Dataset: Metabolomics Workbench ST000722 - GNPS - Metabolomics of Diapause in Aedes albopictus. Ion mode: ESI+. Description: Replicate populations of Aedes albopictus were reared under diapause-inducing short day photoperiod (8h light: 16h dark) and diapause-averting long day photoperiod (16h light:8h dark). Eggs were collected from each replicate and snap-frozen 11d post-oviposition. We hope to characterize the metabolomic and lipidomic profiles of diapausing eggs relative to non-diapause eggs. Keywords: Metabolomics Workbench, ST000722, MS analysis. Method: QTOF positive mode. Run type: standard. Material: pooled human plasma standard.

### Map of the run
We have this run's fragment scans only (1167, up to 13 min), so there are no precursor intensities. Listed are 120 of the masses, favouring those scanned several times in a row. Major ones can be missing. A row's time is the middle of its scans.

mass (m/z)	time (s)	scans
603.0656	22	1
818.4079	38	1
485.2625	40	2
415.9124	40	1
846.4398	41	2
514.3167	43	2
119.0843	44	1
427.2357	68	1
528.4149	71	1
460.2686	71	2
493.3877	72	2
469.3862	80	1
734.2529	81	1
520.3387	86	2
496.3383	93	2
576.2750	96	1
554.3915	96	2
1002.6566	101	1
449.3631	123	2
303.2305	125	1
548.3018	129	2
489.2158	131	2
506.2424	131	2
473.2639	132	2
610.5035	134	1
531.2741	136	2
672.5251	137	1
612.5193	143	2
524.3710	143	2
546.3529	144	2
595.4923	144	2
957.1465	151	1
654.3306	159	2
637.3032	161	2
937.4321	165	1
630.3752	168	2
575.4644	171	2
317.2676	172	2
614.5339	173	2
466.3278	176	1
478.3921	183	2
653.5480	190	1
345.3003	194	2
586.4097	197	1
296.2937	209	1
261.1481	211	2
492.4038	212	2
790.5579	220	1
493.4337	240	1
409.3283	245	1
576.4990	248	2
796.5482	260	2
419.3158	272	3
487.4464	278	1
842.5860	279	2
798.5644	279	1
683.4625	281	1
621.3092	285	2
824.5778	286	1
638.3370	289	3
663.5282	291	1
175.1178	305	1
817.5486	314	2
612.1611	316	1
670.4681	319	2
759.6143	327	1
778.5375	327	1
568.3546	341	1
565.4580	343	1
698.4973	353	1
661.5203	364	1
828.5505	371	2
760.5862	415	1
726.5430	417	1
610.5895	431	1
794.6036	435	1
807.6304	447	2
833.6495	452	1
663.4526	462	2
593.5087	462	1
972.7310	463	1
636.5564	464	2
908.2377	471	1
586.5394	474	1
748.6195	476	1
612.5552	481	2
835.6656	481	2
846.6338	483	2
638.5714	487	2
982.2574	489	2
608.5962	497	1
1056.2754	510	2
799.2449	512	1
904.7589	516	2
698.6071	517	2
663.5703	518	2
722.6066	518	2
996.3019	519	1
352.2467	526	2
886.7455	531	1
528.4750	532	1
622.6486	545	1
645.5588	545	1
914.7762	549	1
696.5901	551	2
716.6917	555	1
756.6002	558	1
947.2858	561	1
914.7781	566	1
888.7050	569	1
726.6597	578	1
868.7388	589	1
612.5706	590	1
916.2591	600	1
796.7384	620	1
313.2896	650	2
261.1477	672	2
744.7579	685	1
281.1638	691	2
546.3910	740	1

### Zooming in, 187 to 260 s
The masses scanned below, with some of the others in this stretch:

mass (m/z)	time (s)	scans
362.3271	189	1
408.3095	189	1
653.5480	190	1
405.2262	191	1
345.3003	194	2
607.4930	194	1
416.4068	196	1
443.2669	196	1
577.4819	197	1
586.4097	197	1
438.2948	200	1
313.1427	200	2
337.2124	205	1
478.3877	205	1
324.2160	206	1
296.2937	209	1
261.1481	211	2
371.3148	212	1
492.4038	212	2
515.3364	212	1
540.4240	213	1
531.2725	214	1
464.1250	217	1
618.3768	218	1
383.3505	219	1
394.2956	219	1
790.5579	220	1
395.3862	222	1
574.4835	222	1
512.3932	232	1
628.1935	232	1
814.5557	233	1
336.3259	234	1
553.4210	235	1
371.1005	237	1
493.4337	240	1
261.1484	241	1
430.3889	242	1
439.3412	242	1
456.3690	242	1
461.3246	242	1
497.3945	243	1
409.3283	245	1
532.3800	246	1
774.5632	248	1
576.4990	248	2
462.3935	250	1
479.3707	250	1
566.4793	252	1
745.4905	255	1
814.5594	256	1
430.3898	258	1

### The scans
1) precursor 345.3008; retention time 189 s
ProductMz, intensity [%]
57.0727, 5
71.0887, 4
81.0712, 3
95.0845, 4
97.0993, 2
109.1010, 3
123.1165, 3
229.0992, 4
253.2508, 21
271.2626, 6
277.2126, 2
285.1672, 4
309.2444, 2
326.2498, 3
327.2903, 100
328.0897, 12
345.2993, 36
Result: Precursor loses H2O to 327.2903. A weak lead: MG 17:0, C20H40O4, [M+H]+.

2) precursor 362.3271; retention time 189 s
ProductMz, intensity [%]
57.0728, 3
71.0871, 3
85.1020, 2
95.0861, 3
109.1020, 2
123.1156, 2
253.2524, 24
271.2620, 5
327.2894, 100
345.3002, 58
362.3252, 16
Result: Comes out with scan 1, and together they fit one molecule, C20H40O4, as [M+H]+ there and [M+NH4]+ here. Precursor loses NH3 to 345.3002, H2O + NH3 to 327.2894. Likely the lipid MG 17:0 (C20H40O4, [M+NH4]+).

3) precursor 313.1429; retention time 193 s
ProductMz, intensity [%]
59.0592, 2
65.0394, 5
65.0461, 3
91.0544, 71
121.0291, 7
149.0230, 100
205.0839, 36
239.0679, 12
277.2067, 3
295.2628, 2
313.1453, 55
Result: [M+H]+ of C19H20O4; probably Benzyl butyl phthalate, CCCCOC(=O)c1ccccc1C(=O)OCc1ccccc1 or a near isomer. Likely class: Benzene and substituted derivatives.
Candidates for C19H20O4 [M+H]+, with the chance of each: 45% Benzyl butyl phthalate, CCCCOC(=O)c1ccccc1C(=O)OCc1ccccc1 | 55% not listed

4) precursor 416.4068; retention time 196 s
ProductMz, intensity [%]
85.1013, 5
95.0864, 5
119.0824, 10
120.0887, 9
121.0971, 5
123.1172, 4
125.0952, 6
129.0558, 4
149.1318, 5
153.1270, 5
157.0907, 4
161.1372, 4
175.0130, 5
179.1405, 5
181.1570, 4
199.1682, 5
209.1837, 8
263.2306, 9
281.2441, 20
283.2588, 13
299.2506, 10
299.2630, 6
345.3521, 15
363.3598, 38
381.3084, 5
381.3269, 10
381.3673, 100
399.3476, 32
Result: Tentative composition C25H54NO3+. A better scan would help confirm this.

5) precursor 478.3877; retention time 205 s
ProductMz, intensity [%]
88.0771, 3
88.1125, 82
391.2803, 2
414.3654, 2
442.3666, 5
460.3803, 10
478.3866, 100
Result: The ion is C29H52NO4+. Likely class: Steroids and steroid derivatives.

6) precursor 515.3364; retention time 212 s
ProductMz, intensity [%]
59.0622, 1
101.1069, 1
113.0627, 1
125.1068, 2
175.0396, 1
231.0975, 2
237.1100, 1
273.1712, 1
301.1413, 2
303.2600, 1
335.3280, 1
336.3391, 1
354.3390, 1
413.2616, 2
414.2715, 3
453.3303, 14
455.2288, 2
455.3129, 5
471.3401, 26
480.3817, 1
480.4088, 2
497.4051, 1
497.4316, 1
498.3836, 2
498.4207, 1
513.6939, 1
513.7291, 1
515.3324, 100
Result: Tentative composition C29H48NaO6+. A better scan would help confirm this.

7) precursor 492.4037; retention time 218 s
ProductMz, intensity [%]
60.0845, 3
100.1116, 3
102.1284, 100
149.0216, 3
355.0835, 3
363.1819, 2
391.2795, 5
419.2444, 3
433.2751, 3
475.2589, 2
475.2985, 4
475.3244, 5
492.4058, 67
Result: Tentative composition C30H54NO4+. This spectrum alone may not be enough to confirm it.

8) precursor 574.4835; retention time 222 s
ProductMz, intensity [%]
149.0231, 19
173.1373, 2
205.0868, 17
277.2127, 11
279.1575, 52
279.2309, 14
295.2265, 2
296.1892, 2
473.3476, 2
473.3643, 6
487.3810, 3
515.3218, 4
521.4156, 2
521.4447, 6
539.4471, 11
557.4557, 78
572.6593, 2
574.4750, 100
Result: Precursor loses NH3 to 557.4557, H2O + NH3 to 539.4471. Ranked ion formulas (unconfirmed): C36H64NO4+, score 0.89. The first would be C36H60O4 as [M+NH4]+.

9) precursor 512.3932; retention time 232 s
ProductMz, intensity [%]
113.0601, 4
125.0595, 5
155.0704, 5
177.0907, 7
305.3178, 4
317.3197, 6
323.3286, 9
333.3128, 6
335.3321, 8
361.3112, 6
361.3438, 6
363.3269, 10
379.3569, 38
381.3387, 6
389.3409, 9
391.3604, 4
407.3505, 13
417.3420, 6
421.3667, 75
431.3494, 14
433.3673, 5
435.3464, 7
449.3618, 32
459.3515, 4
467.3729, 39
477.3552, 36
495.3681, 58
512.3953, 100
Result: Likely formula C29H50O6 ([M+NH4]+, ion C29H54NO6+).

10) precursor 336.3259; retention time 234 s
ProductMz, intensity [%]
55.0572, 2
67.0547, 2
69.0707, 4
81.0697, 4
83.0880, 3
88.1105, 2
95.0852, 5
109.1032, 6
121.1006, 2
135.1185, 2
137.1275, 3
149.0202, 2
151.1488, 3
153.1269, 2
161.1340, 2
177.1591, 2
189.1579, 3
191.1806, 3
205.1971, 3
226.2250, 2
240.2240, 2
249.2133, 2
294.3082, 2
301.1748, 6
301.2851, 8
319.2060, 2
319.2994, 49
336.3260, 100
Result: The ion is C22H42NO+.

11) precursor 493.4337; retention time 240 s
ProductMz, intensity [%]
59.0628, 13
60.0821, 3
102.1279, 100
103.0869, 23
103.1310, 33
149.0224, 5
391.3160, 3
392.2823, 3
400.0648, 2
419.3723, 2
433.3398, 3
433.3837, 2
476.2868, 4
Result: Low-mass fragments fit 103.0869 C4H11N2O+, 102.1279 C6H16N+.

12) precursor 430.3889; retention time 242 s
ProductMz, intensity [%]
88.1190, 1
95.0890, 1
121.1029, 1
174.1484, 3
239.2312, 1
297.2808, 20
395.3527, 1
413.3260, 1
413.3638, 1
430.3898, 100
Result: The ion is C25H52NO4+. A better scan would help confirm this.

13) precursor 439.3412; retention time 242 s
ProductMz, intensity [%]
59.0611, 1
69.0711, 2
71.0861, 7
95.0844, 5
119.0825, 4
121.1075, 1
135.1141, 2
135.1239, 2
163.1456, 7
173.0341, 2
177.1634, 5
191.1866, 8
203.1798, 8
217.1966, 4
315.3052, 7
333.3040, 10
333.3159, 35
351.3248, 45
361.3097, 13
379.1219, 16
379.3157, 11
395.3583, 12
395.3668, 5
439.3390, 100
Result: The ion is C26H47O5+. Another ion of the same compound would help confirm this.

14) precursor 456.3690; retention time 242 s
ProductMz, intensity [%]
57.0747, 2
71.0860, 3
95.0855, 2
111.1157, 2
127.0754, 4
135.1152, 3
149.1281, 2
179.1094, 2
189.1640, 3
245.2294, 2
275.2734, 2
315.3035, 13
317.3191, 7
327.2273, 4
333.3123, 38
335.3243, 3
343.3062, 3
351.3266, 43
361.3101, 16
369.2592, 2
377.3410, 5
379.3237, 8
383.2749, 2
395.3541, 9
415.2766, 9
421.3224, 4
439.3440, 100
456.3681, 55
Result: Likely formula C26H46O5 ([M+NH4]+, ion C26H50NO5+).
Candidates for C26H46O5 [M+NH4]+, with the chance of each: 46% CCCCCCCCCCCCCCCCCC=C1CC(CO)(COC(C)=O)OC1=O | 54% not listed

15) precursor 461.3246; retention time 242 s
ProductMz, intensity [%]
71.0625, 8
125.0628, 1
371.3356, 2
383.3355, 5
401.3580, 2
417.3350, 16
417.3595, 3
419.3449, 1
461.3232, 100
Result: Comes out with scan 14, and together they fit one molecule, C26H46O5, as [M+NH4]+ there and [M+Na]+ here. So this ion is probably C26H46NaO5+.

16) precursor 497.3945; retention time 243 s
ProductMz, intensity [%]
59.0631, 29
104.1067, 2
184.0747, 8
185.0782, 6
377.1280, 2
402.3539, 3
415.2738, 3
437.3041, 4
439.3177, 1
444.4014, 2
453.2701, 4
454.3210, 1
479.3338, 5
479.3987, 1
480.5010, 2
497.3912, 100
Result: The ion is C28H53N2O5+. Another ion of the same compound would help confirm this.

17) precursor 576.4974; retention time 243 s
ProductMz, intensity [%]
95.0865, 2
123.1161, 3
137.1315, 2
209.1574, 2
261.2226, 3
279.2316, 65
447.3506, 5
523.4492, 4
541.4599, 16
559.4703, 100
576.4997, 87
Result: Likely formula C36H62O4 ([M+NH4]+, ion C36H66NO4+). Likely class: Fatty Acyls.

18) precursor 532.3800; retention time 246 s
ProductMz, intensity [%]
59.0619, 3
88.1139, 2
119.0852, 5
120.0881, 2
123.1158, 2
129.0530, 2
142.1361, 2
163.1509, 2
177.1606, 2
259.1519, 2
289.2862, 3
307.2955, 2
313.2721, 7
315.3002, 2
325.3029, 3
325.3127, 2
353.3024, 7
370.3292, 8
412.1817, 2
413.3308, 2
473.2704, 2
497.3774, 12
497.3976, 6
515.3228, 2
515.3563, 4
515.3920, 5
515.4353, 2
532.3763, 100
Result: Precursor loses C6H10O5 to 370.3292. Low-mass fragments fit 119.0852 C9H11+.

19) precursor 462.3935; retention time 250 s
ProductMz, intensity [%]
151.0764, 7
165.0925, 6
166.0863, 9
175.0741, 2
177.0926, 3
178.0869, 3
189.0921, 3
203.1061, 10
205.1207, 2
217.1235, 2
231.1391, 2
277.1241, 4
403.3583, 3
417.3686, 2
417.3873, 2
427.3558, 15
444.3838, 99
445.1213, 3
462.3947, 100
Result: Precursor loses H2O to 444.3838, H2O + NH3 to 427.3558. Tentative composition C29H52NO3+.

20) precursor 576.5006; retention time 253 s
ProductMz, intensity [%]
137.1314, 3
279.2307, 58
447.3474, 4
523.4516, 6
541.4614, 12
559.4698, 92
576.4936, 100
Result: Precursor loses H2O + NH3 to 541.4614. Ranked ion formulas (unconfirmed): C36H66NO4+, score 0.52. The first would be C36H62O4 as [M+NH4]+.

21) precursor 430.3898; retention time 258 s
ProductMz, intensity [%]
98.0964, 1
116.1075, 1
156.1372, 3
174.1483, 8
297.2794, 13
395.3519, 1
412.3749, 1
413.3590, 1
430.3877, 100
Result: Likely formula C25H51NO4 ([M+H]+, ion C25H52NO4+). Likely class: Fatty Acyls.
Candidates for C25H51NO4 [M+H]+, with the chance of each: 17% CCCCCCCCCCCCCCCC(=O)OC(C)CN(CC(C)O)CC(C)O (in silico) | 83% not listed

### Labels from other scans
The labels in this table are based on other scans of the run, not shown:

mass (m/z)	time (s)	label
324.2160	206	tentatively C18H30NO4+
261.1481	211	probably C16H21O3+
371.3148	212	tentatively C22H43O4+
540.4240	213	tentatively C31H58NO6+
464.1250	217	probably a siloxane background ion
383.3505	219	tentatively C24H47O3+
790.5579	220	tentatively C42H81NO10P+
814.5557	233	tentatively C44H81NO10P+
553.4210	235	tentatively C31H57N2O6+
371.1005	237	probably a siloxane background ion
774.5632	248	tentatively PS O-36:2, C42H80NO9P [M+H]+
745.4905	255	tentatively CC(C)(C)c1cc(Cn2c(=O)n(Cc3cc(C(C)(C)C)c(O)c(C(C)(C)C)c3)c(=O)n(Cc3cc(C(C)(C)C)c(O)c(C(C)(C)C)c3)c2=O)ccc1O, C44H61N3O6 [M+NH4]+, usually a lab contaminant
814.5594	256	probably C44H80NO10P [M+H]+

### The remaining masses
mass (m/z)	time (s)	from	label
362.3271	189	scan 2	likely MG 17:0, C20H40O4 [M+NH4]+
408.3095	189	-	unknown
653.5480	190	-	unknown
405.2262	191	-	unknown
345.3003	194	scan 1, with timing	probably [M+H]+ of the molecule that gives 362.3271 (likely MG 17:0)
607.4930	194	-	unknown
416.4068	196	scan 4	tentatively C25H54NO3+
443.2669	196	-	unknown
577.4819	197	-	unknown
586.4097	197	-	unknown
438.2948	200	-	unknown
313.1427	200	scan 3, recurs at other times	likely Benzyl butyl phthalate or an isomer, C19H20O4 [M+H]+, usually a lab contaminant (perhaps background, or a peak's tail)
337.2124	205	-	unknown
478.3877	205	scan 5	C29H52NO4+
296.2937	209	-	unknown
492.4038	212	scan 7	tentatively C30H54NO4+
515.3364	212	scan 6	tentatively C29H48NaO6+
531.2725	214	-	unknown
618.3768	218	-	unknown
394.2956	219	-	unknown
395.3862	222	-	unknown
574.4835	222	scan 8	unknown
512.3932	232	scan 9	probably C29H50O6 [M+NH4]+
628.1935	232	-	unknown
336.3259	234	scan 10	C22H42NO+
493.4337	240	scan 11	unknown
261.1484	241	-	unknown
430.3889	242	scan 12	probably C25H52NO4+
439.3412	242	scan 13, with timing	probably [M+H]+ of the molecule that gives 456.3690 (C26H46O5)
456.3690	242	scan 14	probably C26H46O5 [M+NH4]+
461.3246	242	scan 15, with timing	probably [M+Na]+ of the molecule that gives 456.3690 (C26H46O5)
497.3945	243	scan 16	probably C28H53N2O5+
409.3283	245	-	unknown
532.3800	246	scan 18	unknown
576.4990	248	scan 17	probably C36H62O4 [M+NH4]+
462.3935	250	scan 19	tentatively C29H52NO3+
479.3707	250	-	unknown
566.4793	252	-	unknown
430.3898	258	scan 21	probably C25H51NO4 [M+H]+

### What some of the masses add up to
- At 189 s, 2 masses probably come from one molecule, likely MG 17:0 (C20H40O4): 362.3271 [M+NH4]+ and 345.3003 [M+H]+.
- At 242 s, 3 masses probably come from one molecule, C26H46O5: 456.3690 [M+NH4]+, 439.3412 [M+H]+ and 461.3246 [M+Na]+.